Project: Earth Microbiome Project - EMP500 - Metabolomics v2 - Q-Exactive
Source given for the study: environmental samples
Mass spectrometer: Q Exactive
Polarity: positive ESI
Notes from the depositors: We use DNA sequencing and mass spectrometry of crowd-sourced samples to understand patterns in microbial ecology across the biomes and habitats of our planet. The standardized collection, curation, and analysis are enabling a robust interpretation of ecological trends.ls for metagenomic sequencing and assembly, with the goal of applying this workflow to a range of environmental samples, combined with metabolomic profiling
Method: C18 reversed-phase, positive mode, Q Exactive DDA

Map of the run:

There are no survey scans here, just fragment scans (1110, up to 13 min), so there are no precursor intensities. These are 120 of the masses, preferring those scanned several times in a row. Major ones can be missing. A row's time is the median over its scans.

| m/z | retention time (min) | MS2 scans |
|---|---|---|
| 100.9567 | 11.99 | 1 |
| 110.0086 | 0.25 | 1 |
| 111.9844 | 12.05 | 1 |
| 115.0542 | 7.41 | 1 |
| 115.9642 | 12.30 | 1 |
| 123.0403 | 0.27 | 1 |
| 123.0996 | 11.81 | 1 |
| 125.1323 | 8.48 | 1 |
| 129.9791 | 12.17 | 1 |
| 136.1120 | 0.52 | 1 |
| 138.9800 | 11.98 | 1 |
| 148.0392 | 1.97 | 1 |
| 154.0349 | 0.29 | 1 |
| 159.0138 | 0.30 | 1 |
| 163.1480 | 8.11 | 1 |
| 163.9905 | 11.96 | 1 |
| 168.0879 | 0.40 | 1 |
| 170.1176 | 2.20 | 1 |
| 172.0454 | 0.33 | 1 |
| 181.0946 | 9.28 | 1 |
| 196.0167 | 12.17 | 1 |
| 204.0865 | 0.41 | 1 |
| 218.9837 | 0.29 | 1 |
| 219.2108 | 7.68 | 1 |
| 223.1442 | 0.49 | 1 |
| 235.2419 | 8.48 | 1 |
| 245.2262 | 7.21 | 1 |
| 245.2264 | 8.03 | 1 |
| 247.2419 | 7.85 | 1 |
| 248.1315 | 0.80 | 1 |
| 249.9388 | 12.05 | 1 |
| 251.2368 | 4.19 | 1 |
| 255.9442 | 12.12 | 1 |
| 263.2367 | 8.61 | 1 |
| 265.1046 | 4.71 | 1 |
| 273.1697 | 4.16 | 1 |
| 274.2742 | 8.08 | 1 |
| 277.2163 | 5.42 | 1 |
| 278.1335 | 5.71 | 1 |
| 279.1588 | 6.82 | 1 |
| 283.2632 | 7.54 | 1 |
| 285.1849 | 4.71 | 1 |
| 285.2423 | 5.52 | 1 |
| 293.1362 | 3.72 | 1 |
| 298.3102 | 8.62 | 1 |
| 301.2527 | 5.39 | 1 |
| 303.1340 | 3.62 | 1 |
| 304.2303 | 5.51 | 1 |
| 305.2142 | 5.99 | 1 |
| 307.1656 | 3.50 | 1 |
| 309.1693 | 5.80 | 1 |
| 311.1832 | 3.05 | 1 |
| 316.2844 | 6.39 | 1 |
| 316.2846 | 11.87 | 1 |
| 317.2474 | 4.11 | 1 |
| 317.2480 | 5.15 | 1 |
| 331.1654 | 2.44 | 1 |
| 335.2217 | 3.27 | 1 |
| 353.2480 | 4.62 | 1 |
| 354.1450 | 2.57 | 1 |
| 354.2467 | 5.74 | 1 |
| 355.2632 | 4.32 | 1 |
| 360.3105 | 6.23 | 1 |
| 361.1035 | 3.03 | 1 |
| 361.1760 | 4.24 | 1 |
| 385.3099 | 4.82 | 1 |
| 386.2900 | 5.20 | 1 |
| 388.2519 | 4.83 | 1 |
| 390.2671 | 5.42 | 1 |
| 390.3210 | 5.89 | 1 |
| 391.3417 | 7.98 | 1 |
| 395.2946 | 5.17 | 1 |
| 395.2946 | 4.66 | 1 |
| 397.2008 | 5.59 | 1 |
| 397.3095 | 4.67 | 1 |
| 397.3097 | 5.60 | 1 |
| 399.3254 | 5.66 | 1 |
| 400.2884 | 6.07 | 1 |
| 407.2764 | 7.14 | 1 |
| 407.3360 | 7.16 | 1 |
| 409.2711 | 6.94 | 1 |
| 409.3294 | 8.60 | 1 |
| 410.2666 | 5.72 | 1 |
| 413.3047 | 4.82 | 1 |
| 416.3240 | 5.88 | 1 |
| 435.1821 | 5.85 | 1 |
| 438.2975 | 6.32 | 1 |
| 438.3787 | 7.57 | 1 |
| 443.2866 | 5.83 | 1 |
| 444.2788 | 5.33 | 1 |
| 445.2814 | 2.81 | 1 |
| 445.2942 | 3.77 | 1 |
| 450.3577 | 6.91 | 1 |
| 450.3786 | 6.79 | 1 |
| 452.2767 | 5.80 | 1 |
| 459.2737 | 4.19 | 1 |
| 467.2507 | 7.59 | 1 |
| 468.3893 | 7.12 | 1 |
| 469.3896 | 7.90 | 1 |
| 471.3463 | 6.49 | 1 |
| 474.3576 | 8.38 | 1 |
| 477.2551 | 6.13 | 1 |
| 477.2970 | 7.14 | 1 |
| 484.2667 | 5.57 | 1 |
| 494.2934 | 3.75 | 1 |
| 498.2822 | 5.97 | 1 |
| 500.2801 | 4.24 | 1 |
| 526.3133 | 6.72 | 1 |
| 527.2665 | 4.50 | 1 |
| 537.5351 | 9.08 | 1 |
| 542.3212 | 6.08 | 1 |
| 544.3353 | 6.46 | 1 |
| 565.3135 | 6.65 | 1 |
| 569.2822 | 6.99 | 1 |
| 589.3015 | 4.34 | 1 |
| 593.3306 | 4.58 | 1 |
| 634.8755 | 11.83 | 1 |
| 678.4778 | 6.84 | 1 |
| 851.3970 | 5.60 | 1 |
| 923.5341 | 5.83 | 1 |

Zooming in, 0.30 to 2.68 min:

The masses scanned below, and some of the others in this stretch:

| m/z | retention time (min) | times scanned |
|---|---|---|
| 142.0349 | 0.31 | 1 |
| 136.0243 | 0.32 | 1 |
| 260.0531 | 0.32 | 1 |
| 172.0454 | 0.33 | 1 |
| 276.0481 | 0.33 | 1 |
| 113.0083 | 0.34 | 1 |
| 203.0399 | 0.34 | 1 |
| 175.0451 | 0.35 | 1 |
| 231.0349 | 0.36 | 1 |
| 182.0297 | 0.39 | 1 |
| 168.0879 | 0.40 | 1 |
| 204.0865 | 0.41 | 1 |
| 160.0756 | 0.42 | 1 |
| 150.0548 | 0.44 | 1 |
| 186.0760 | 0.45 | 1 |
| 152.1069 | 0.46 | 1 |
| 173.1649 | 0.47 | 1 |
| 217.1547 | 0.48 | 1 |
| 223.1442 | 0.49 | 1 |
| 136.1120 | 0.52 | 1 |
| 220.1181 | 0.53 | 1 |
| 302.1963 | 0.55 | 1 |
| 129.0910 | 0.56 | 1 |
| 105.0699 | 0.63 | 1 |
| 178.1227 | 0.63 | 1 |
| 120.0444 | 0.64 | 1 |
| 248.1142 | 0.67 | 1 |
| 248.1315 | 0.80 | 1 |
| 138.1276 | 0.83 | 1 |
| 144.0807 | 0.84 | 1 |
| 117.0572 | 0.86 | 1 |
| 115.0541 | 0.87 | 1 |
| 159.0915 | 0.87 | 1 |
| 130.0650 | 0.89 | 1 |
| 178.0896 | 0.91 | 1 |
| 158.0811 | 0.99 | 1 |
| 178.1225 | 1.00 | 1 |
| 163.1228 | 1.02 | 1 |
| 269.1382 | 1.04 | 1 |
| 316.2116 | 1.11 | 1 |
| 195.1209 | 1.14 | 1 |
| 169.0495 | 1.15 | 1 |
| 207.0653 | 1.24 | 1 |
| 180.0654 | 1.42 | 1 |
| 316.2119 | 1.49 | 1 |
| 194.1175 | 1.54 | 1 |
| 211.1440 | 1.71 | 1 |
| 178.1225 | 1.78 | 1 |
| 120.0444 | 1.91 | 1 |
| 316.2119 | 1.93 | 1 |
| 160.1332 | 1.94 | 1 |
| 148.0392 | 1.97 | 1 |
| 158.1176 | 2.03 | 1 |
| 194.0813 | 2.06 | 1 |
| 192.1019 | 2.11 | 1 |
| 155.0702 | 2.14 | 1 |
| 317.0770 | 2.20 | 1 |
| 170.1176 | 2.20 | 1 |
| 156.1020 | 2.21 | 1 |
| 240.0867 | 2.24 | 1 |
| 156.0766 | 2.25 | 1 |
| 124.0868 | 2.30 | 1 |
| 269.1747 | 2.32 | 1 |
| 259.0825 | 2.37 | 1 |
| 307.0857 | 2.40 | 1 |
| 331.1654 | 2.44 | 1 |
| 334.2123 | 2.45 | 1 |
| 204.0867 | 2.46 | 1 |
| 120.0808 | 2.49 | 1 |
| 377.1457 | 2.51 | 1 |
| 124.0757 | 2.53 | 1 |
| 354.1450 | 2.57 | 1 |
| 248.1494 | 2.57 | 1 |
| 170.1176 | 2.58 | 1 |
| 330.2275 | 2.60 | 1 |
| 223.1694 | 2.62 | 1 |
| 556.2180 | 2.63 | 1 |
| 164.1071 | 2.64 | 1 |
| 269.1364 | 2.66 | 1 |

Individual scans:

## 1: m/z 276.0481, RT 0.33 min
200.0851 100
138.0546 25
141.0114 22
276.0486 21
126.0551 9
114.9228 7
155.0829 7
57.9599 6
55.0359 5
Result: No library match. No formula scored well. Fragments with one fitting formula: 138.0546 C7H8NO2+, 126.0551 C6H8NO2+.

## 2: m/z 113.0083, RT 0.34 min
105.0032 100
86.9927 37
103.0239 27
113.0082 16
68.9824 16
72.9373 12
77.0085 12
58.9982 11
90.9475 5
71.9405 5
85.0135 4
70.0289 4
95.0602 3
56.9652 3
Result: Reads as magnesium adduct ion (MgC3H5O3+).

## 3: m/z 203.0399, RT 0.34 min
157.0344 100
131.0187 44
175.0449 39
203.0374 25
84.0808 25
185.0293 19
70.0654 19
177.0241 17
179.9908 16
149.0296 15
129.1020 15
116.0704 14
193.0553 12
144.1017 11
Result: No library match. No formula scored well. Losses from the precursor: H2O to 185.0293, CO to 175.0449, CH2O2 to 157.0344.

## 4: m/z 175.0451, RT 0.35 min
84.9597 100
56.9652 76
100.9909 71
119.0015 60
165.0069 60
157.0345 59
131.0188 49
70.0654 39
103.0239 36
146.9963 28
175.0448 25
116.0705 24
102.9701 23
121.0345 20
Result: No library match. No formula scored well. Losses from the precursor: H2O to 157.0345.

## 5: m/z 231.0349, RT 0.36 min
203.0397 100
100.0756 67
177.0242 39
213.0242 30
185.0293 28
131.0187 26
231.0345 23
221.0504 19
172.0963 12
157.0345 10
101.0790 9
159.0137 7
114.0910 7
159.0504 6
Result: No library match. Candidate ion formulas, none certain: C8H12N2O2PS+, score 0.18. Losses from the precursor: H2O to 213.0242, CO to 203.0397, CH2O2 to 185.0293, C2H2O3 to 157.0345.

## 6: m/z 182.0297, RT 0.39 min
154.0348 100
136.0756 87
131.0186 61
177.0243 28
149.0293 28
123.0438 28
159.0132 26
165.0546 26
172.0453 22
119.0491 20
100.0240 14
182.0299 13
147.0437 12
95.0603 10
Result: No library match. No formula scored well. Losses from the precursor: CO to 154.0348.

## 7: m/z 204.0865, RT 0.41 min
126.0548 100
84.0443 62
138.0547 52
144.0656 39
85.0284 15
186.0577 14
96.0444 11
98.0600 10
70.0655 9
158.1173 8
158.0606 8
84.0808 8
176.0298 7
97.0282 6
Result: Likely N-acetylglucosamine, CC(=O)NC1C(O)OC(CO)C(O)C1O or a close isomer (C8H15NO6, [M+H-H2O]+). Likely class: Organooxygen compounds.
Possible structures for C8H15NO6 [M+H-H2O]+ (probability):
- N-acetylglucosamine, CC(=O)NC1C(O)OC(CO)C(O)C1O (0.22)
- N-Acetyl-D-Mannosamine, CC(=O)NC(C=O)C(O)C(O)C(O)CO (0.05)
- not listed (0.73)
Fragment ions:
- m/z 70.0655 C4H8N+
- m/z 84.0443 C4H6NO+
- m/z 84.0808 C5H10N+
- m/z 85.0284 C4H5O2+
- m/z 96.0444 C5H6NO+
- m/z 97.0282 C5H5O2+
- m/z 98.0600 C5H8NO+
- m/z 126.0548 C6H8NO2+ (loss of C2H6O3)
- m/z 138.0547 C7H8NO2+
- m/z 144.0656 C6H10NO3+ (loss of C2H4O2)

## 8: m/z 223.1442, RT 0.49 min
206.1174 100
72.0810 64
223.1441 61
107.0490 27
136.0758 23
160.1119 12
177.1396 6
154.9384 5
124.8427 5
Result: Ion formula C12H19N2O2+; adduct and structure open. Likely class: Benzene and substituted derivatives.
Fragment ions:
- m/z 72.0810 C4H10N+
- m/z 107.0490 C7H7O+
- m/z 136.0758 C8H10NO+ (loss of C4H9NO)
- m/z 160.1119 C11H14N+ (loss of CH5NO2)
- m/z 206.1174 C12H16NO2+ (loss of NH3)
- m/z 223.1441 C12H19N2O2+ precursor

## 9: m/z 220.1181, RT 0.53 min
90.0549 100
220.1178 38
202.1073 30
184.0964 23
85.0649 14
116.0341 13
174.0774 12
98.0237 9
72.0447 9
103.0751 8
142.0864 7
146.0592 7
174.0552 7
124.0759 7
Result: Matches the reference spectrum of pantothenic acid. Formula C9H17NO5, ion [M+H]+, structure O=C(NCCC(=O)O)C(O)C(C)(C)CO. Isomers are not excluded. (Organic oxygen compounds / Organooxygen compounds).
Fragment ions:
- m/z 72.0447 C3H6NO+
- m/z 85.0649 C5H9O+
- m/z 90.0549 C3H8NO2+
- m/z 98.0237 C4H4NO2+
- m/z 103.0751 C5H11O2+ (piece *C(O)C(C)(C)CO)
- m/z 116.0341 C4H6NO3+ (piece *C(=O)NCCC(=O)O)
- m/z 124.0759 C7H10NO+
- m/z 142.0864 C7H12NO2+ (loss of C2H6O3)
- m/z 184.0964 C9H14NO3+ (loss of 2 H2O)
- m/z 202.1073 C9H16NO4+ (loss of H2O)
- m/z 220.1178 C9H18NO5+ precursor

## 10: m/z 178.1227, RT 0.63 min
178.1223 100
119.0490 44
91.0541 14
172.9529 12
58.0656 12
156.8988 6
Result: C11H16NO+; most likely C11H15NO as [M+H]+. No structure assigned.
Fragment ions:
- m/z 58.0656 C3H8N+
- m/z 91.0541 C7H7+ (loss of C4H9NO)
- m/z 119.0490 C8H7O+ (loss of C3H9N)
- m/z 178.1223 C11H16NO+ precursor

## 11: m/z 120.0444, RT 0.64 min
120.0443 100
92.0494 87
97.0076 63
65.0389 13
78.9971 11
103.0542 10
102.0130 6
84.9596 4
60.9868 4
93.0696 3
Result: [M+H-H2O]+ of C7H7NO2; a weak lead is 2-Aminobenzoic acid, Nc1ccccc1C(=O)O or something close to it.
Possible structures for C7H7NO2 [M+H-H2O]+ (probability):
- 2-Aminobenzoic acid, Nc1ccccc1C(=O)O (0.34)
- 4-aminobenzoic acid, Nc1ccc(C(=O)O)cc1 (0.04)
- not listed (0.62)
Fragment ions:
- m/z 65.0389 C5H5+ (loss of C2HNO)
- m/z 92.0494 C6H6N+ (loss of CO)
- m/z 120.0443 C7H6NO+ precursor

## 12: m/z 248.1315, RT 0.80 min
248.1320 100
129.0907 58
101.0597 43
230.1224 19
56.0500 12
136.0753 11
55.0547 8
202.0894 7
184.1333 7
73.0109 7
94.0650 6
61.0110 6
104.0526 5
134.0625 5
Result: Tentative composition C11H22NO3S+.
Fragment ions:
- m/z 55.0547 C4H7+
- m/z 56.0500 C3H6N+
- m/z 61.0110 C2H5S+
- m/z 73.0109 C3H5S+
- m/z 94.0650 C6H8N+
- m/z 101.0597 C5H9O2+
- m/z 104.0526 C4H10NS+
- m/z 129.0907 C7H13O2+
- m/z 134.0625 C5H12NOS+
- m/z 136.0753 C8H10NO+
- m/z 184.1333 C10H18NO2+ (loss of CH4OS)
- m/z 202.0894 C9H16NO2S+ (loss of C2H6O)
- m/z 248.1320 C11H22NO3S+ precursor

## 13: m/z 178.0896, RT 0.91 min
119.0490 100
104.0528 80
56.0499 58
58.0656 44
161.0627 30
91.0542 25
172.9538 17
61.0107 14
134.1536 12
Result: Likely Methionine ethyl ester, CCOC(=O)C(N)CCSC (C7H15NO2S, [M+H]+). Likely class: Carboxylic acids and derivatives.
Possible structures for C7H15NO2S [M+H]+ (probability):
- Methionine ethyl ester, CCOC(=O)C(N)CCSC (0.84)
- not listed (0.16)
Fragment ions:
- m/z 56.0499 C3H6N+
- m/z 58.0656 C3H8N+
- m/z 61.0107 C2H5S+
- m/z 91.0542 C7H7+
- m/z 104.0528 C4H10NS+ (piece *C(N)CCSC)
- m/z 161.0627 C7H13O2S+ (loss of NH3)

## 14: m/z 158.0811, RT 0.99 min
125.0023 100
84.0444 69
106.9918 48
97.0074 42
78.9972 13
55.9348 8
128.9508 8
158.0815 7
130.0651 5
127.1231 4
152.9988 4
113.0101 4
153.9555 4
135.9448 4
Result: C7H12NO3+; most likely C7H11NO3 as [M+H]+. No structure assigned. Much of the strong signal is not assigned to this ion.

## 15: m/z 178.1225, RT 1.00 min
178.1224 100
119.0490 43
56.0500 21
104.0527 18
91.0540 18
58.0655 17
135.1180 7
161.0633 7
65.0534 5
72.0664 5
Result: C11H16NO+; most likely C11H15NO as [M+H]+. No structure assigned.
Fragment ions:
- m/z 56.0500 C3H6N+
- m/z 58.0655 C3H8N+
- m/z 91.0540 C7H7+ (loss of C4H9NO)
- m/z 119.0490 C8H7O+ (loss of C3H9N)
- m/z 178.1224 C11H16NO+ precursor

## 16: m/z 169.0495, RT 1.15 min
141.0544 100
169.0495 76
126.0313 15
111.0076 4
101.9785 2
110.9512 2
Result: C8H9O4+; most likely C8H8O4 as [M+H]+. No structure assigned.
Possible structures for C8H8O4 [M+H]+ (probability):
- 3-methoxy-6-methylcyclohex-5-ene-1,2,4-trione, COC1C(=O)C=C(C)C(=O)C1=O (0.33)
- 1-(3-acetyl-1,4-dioxin-2-yl)ethanone, CC(=O)C1=C(C(C)=O)OC=CO1 (0.04)
- 2,5-dihydroxy-3-methoxybenzaldehyde, COc1cc(O)cc(C=O)c1O (0.03)
- not listed (0.60)
Fragment ions:
- m/z 111.0076 C5H3O3+ (loss of C3H6O)
- m/z 126.0313 C6H6O3+•
- m/z 141.0544 C7H9O3+ (loss of CO)
- m/z 169.0495 C8H9O4+ precursor

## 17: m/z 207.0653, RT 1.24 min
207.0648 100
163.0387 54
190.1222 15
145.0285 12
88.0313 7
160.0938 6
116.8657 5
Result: Ion formula C11H11O4+; adduct and structure open.
Fragment ions:
- m/z 88.0313 C7H4+•
- m/z 145.0285 C9H5O2+ (loss of C2H6O2)
- m/z 163.0387 C9H7O3+ (loss of C2H4O)
- m/z 207.0648 C11H11O4+ precursor

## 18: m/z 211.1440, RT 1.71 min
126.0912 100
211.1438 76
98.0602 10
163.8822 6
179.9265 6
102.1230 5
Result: C11H19N2O2+; most likely C11H18N2O2 as [M+H]+. No structure assigned. Likely class: Carboxylic acids and derivatives.
Possible structures for C11H18N2O2 [M+H]+ (probability):
- 1-[3-(2-oxopyrrolidin-1-yl)propyl]pyrrolidin-2-one, O=C1CCCN1CCCN1CCCC1=O (0.13)
- not listed (0.87)
Fragment ions:
- m/z 98.0602 C5H8NO+
- m/z 126.0912 C7H12NO+ (loss of C4H7NO)
- m/z 211.1438 C11H19N2O2+ precursor

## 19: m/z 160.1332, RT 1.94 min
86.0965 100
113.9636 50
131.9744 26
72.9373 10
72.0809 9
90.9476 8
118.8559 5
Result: Ion formula C8H18NO2+; adduct and structure open.
Fragment ions:
- m/z 72.0809 C4H10N+ (loss of C4H8O2)
- m/z 86.0965 C5H12N+ (loss of C3H6O2)

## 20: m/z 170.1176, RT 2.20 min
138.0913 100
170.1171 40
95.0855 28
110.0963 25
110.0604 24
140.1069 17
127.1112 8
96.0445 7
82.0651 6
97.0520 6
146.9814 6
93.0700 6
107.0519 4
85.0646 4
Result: Ion formula C9H16NO2+; adduct and structure open.
Fragment ions:
- m/z 82.0651 C5H8N+ (loss of C4H8O2)
- m/z 93.0700 C7H9+ (loss of C2H7NO2)
- m/z 95.0855 C7H11+ (loss of C2H5NO2)
- m/z 96.0445 C5H6NO+ (loss of C4H10O)
- m/z 110.0604 C6H8NO+ (loss of C3H8O)
- m/z 110.0963 C7H12N+ (loss of C2H4O2)
- m/z 127.1112 C8H15O+ (loss of HNCO)
- m/z 138.0913 C8H12NO+ (loss of CH4O)
- m/z 140.1069 C8H14NO+ (loss of CH2O)
- m/z 170.1171 C9H16NO2+ precursor

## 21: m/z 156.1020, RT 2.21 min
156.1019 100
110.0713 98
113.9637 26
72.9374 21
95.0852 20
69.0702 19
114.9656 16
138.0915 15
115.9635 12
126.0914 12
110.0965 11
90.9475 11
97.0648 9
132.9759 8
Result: C8H14NO2+; most likely C8H13NO2 as [M+H]+. No structure assigned.

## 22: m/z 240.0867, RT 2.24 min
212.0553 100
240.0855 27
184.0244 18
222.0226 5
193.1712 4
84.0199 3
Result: C11H14NO5+; most likely C11H13NO5 as [M+H]+. No structure assigned.
Possible structures for C11H13NO5 [M+H]+ (probability):
- ethyl 4-ethoxy-3-nitrobenzoate, CCOC(=O)c1ccc(OCC)c([N+](=O)[O-])c1 (0.22)
- diethyl 4-oxo-1H-pyridine-3,5-dicarboxylate, CCOC(=O)c1c[nH]cc(C(=O)OCC)c1=O (0.05)
- not listed (0.73)
Fragment ions:
- m/z 184.0244 C7H6NO5+ (loss of C4H8)
- m/z 212.0553 C9H10NO5+ (loss of C2H4)
- m/z 240.0855 C11H14NO5+ precursor

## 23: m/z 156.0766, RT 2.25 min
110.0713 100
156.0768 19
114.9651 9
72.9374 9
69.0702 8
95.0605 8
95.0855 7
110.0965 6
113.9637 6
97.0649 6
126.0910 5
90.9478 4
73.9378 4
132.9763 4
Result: Likely histidine, NC(Cc1c[nH]cn1)C(=O)O (C6H9N3O2, [M+H]+). Likely class: Carboxylic acids and derivatives.
Possible structures for C6H9N3O2 [M+H]+ (probability):
- histidine, NC(Cc1c[nH]cn1)C(=O)O (0.87)
- not listed (0.13)
Fragment ions:
- m/z 69.0702 C5H9+ (loss of CHN3O2)
- m/z 95.0605 C5H7N2+ (loss of CH3NO2)
- m/z 110.0713 C5H8N3+ histidine immonium
- m/z 156.0768 C6H10N3O2+ precursor

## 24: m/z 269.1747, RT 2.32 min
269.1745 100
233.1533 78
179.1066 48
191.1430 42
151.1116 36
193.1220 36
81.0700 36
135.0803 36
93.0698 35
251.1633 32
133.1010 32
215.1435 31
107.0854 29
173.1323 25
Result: C15H25O4+; most likely C15H24O4 as [M+H]+. No structure assigned.
Possible structures for C15H24O4 [M+H]+ (probability):
- Deoxydihydro-artemisinin, CC1CCC2C(C)C(O)OC3OC4(C)CCC1C32O4 (0.10)
- CC1CCC2C(C)COC3OC4(C)CCC1C32OO4 (0.03)
- not listed (0.87)
Fragment ions:
- m/z 81.0700 C6H9+
- m/z 93.0698 C7H9+
- m/z 107.0854 C8H11+
- m/z 133.1010 C10H13+
- m/z 135.0803 C9H11O+
- m/z 151.1116 C10H15O+
- m/z 173.1323 C13H17+
- m/z 179.1066 C11H15O2+ (loss of C4H10O2)
- m/z 191.1430 C13H19O+ (loss of C2H6O3)
- m/z 193.1220 C12H17O2+ (loss of C3H8O2)
- m/z 215.1435 C15H19O+ (loss of 3 H2O)
- m/z 233.1533 C15H21O2+ (loss of 2 H2O)
- m/z 251.1633 C15H23O3+ (loss of H2O)
- m/z 269.1745 C15H25O4+ precursor

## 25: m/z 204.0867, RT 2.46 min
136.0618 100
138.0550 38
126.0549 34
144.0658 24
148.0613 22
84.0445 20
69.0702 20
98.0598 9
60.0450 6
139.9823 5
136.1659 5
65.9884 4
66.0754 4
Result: Ion formula C8H14NO5+; adduct and structure open.
Fragment ions:
- m/z 60.0450 C2H6NO+
- m/z 69.0702 C5H9+
- m/z 84.0445 C4H6NO+
- m/z 98.0598 C5H8NO+
- m/z 126.0549 C6H8NO2+ (loss of C2H6O3)
- m/z 138.0550 C7H8NO2+
- m/z 144.0658 C6H10NO3+ (loss of C2H4O2)
- m/z 148.0613 C5H10NO4+ (loss of C3H4O)

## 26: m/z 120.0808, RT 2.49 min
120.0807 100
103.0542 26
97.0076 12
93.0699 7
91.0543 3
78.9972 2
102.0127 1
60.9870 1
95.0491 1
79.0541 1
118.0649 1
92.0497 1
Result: Ion formula C8H10N+; adduct and structure open.
Fragment ions:
- m/z 91.0543 C7H7+ (loss of CH3N)
- m/z 93.0699 C7H9+ (loss of HCN)
- m/z 103.0542 C8H7+ (loss of NH3)
- m/z 120.0807 C8H10N+ precursor

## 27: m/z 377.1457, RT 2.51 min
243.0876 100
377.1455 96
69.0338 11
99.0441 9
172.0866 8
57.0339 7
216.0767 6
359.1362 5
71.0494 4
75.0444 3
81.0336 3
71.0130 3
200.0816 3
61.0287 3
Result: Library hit: Riboflavin; C17H20N4O6; [M+H]+; Cc1cc2nc3c(=O)[nH]c(=O)nc-3n(CC(O)C(O)C(O)CO)c2cc1C. Compound class: Organoheterocyclic compounds > Pteridines and derivatives.
Fragment ions:
- m/z 57.0339 C3H5O+
- m/z 61.0287 C2H5O2+
- m/z 69.0338 C4H5O+
- m/z 71.0130 C3H3O2+
- m/z 71.0494 C4H7O+
- m/z 75.0444 C3H7O2+
- m/z 81.0336 C5H5O+
- m/z 99.0441 C5H7O2+
- m/z 172.0866 C10H10N3+
- m/z 200.0816 C11H10N3O+
- m/z 216.0767 C11H10N3O2+
- m/z 243.0876 C12H11N4O2+ (piece *n1c2nc(=O)[nH]c(=O)c-2nc2cc(C)c(C)cc21)
- m/z 377.1455 C17H21N4O6+ precursor

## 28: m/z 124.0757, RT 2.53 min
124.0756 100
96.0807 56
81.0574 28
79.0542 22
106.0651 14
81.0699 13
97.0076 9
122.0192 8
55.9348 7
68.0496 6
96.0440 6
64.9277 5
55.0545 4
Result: Ion formula C7H10NO+; adduct and structure open.
Fragment ions:
- m/z 55.0545 C4H7+ (loss of C3H3NO)
- m/z 68.0496 C4H6N+ (loss of C3H4O)
- m/z 79.0542 C6H7+ (loss of CH3NO)
- m/z 81.0699 C6H9+ (loss of HNCO)
- m/z 96.0440 C5H6NO+ (loss of C2H4)
- m/z 96.0807 C6H10N+ (loss of CO)
- m/z 106.0651 C7H8N+ (loss of H2O)
- m/z 124.0756 C7H10NO+ precursor

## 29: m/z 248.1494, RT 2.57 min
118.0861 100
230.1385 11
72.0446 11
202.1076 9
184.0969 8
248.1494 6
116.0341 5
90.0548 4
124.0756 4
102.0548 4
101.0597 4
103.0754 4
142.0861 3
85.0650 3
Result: Likely CCOC(=O)CCNC(=O)C(O)C(C)(C)CO (C11H21NO5, [M+H]+). Likely class: Carboxylic acids and derivatives.
Possible structures for C11H21NO5 [M+H]+ (probability):
- CCOC(=O)CCNC(=O)C(O)C(C)(C)CO (0.74)
- not listed (0.26)
Fragment ions:
- m/z 72.0446 C3H6NO+
- m/z 90.0548 C3H8NO2+
- m/z 102.0548 C4H8NO2+
- m/z 116.0341 C4H6NO3+
- m/z 118.0861 C5H12NO2+ (piece *NCCC(=O)OCC)
- m/z 124.0756 C7H10NO+
- m/z 184.0969 C9H14NO3+
- m/z 202.1076 C9H16NO4+ (loss of C2H6O)
- m/z 230.1385 C11H20NO4+ (loss of H2O)
- m/z 248.1494 C11H22NO5+ precursor

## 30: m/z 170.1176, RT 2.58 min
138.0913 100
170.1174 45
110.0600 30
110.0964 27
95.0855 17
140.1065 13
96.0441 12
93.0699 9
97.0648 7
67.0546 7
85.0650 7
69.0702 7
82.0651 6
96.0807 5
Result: Ion formula C9H16NO2+; adduct and structure open.
Fragment ions:
- m/z 67.0546 C5H7+
- m/z 69.0702 C5H9+
- m/z 82.0651 C5H8N+ (loss of C4H8O2)
- m/z 85.0650 C5H9O+ (loss of C4H7NO)
- m/z 93.0699 C7H9+ (loss of C2H7NO2)
- m/z 95.0855 C7H11+ (loss of C2H5NO2)
- m/z 96.0441 C5H6NO+ (loss of C4H10O)
- m/z 96.0807 C6H10N+ (loss of C3H6O2)
- m/z 97.0648 C6H9O+ (loss of C3H7NO)
- m/z 110.0600 C6H8NO+ (loss of C3H8O)
- m/z 110.0964 C7H12N+ (loss of C2H4O2)
- m/z 138.0913 C8H12NO+ (loss of CH4O)
- m/z 140.1065 C8H14NO+ (loss of CH2O)
- m/z 170.1174 C9H16NO2+ precursor

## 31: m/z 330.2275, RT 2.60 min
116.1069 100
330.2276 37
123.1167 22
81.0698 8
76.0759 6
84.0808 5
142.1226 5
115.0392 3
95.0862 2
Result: C17H32NO5+; most likely C17H31NO5 as [M+H]+. No structure assigned. Likely class: Fatty Acyls.
Possible structures for C17H31NO5 [M+H]+ (probability):
- COCCN1C(C)(C)CC(OC(=O)CCCC(=O)O)CC1(C)C (in silico) (0.09)
- COCCN1C(C)(C)CC(OC(=O)CCC(=O)OC)CC1(C)C (in silico) (0.06)
- not listed (0.85)
Fragment ions:
- m/z 76.0759 C3H10NO+
- m/z 81.0698 C6H9+
- m/z 84.0808 C5H10N+
- m/z 116.1069 C6H14NO+
- m/z 123.1167 C9H15+
- m/z 142.1226 C8H16NO+
- m/z 330.2276 C17H32NO5+ precursor

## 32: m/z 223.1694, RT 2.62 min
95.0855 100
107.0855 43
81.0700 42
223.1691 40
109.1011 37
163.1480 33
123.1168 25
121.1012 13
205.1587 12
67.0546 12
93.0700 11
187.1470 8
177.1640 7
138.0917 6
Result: Ion formula C14H23O2+; adduct and structure open.
Fragment ions:
- m/z 67.0546 C5H7+
- m/z 81.0700 C6H9+
- m/z 93.0700 C7H9+
- m/z 95.0855 C7H11+
- m/z 107.0855 C8H11+
- m/z 109.1011 C8H13+
- m/z 121.1012 C9H13+
- m/z 123.1168 C9H15+
- m/z 163.1480 C12H19+ (loss of C2H4O2)
- m/z 177.1640 C13H21+ (loss of CH2O2)
- m/z 205.1587 C14H21O+ (loss of H2O)
- m/z 223.1691 C14H23O2+ precursor

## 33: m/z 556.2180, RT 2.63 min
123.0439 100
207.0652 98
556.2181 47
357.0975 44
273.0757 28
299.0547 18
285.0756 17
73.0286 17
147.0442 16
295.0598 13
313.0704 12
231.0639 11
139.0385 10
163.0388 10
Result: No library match. No formula scored well. Fragments with one fitting formula: 139.0385 C7H7O3+, 123.0439 C7H7O2+, 73.0286 C3H5O2+.

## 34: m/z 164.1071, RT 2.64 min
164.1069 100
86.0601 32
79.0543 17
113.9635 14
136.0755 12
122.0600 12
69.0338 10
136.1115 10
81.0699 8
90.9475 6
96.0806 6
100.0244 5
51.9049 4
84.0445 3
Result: Ion formula C10H14NO+; adduct and structure open.
Fragment ions:
- m/z 69.0338 C4H5O+ (loss of C6H9N)
- m/z 79.0543 C6H7+ (loss of C4H7NO)
- m/z 81.0699 C6H9+ (loss of C4H5NO)
- m/z 84.0445 C4H6NO+ (loss of C6H8)
- m/z 86.0601 C4H8NO+ (loss of C6H6)
- m/z 96.0806 C6H10N+ (loss of C4H4O)
- m/z 122.0600 C7H8NO+ (loss of C3H6)
- m/z 136.0755 C8H10NO+ (loss of C2H4)
- m/z 136.1115 C9H14N+ (loss of CO)
- m/z 164.1069 C10H14NO+ precursor

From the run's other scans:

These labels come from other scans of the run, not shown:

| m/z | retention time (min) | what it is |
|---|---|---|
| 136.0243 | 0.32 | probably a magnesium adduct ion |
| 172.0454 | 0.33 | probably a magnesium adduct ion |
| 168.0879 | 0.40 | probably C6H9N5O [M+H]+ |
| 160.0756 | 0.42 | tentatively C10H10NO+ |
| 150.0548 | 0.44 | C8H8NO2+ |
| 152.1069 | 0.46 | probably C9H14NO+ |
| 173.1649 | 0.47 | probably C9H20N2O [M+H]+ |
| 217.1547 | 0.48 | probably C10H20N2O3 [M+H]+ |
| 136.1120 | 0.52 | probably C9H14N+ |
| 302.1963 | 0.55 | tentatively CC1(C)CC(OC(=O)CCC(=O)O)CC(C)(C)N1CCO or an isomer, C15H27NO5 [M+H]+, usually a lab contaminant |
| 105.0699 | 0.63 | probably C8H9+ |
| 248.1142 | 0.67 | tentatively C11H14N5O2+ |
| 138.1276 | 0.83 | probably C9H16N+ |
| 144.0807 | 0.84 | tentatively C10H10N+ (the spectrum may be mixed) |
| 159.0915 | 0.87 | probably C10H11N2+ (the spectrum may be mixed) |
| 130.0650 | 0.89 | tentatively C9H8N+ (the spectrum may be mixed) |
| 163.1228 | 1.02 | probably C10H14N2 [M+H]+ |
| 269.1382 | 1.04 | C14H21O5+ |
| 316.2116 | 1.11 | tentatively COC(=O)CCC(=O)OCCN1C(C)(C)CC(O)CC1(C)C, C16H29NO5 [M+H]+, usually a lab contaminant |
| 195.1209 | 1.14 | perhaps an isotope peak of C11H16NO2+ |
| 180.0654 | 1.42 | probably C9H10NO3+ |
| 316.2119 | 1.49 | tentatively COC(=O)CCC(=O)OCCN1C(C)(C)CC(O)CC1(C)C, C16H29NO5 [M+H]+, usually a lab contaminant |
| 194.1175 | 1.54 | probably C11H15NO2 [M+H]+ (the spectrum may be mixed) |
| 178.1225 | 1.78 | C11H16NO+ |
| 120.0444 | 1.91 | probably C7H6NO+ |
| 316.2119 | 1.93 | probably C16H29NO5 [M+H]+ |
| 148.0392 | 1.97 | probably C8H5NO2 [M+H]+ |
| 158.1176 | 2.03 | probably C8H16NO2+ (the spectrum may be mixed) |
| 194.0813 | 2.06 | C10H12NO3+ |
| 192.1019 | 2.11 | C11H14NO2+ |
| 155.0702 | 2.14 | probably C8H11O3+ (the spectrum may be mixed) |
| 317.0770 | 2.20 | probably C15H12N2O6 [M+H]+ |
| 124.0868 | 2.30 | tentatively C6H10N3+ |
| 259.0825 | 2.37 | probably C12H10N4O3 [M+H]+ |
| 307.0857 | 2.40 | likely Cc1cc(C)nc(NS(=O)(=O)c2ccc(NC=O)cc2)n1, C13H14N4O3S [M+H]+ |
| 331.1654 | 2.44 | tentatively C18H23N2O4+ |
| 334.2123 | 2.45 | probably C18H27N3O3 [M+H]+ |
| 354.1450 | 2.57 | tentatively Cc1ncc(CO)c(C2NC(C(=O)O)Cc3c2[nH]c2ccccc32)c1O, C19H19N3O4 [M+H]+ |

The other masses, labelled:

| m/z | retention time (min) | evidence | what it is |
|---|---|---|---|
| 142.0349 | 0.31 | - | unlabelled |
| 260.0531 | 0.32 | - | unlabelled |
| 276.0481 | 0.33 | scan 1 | unlabelled |
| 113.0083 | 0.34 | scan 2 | probably a magnesium adduct ion |
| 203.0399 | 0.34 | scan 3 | unlabelled |
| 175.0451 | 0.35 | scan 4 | unlabelled |
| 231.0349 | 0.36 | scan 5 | unlabelled |
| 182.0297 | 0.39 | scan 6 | unlabelled |
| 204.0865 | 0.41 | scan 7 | likely N-acetylglucosamine or an isomer, C8H15NO6 [M+H-H2O]+ |
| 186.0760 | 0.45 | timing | probably [M+H-2H2O]+ of the molecule that gives 204.0865 (likely N-acetylglucosamine or an isomer) |
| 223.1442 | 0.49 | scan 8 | C12H19N2O2+ |
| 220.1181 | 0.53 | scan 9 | putatively pantothenic acid, C9H17NO5 [M+H]+ |
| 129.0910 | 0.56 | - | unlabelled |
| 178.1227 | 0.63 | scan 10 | probably C11H15NO [M+H]+ |
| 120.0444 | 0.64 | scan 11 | tentatively 2-Aminobenzoic acid or an isomer, C7H7NO2 [M+H-H2O]+ |
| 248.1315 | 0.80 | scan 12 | tentatively C11H22NO3S+ |
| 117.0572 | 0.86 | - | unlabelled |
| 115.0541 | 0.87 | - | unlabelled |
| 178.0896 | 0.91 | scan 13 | likely Methionine ethyl ester, C7H15NO2S [M+H]+ |
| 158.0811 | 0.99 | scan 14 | probably C7H11NO3 [M+H]+ (the spectrum may be mixed) |
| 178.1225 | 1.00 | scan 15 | probably C11H15NO [M+H]+ |
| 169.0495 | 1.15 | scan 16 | probably C8H8O4 [M+H]+ |
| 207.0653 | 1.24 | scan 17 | C11H11O4+ |
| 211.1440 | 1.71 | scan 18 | probably C11H18N2O2 [M+H]+ |
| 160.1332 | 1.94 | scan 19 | C8H18NO2+ |
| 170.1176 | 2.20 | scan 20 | C9H16NO2+ |
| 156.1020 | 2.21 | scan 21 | probably C8H13NO2 [M+H]+ |
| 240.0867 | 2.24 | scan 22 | probably C11H13NO5 [M+H]+ |
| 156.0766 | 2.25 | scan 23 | likely histidine, C6H9N3O2 [M+H]+ |
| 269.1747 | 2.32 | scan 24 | probably C15H24O4 [M+H]+ |
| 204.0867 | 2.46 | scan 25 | C8H14NO5+ |
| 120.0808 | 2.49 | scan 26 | C8H10N+ |
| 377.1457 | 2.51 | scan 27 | putatively Riboflavin, C17H20N4O6 [M+H]+ |
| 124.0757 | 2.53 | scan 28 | C7H10NO+ |
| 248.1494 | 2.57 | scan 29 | likely CCOC(=O)CCNC(=O)C(O)C(C)(C)CO, C11H21NO5 [M+H]+ |
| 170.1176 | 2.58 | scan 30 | C9H16NO2+ |
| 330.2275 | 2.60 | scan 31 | probably C17H31NO5 [M+H]+ |
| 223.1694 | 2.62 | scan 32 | C14H23O2+ |
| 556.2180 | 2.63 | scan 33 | unlabelled |
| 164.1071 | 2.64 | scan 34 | C10H14NO+ |
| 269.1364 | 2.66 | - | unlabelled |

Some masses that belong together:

- At 0.41 min, 2 masses probably come from one molecule, likely N-acetylglucosamine or an isomer (C8H15NO6): 204.0865 [M+H-H2O]+ and 186.0760 [M+H-2H2O]+.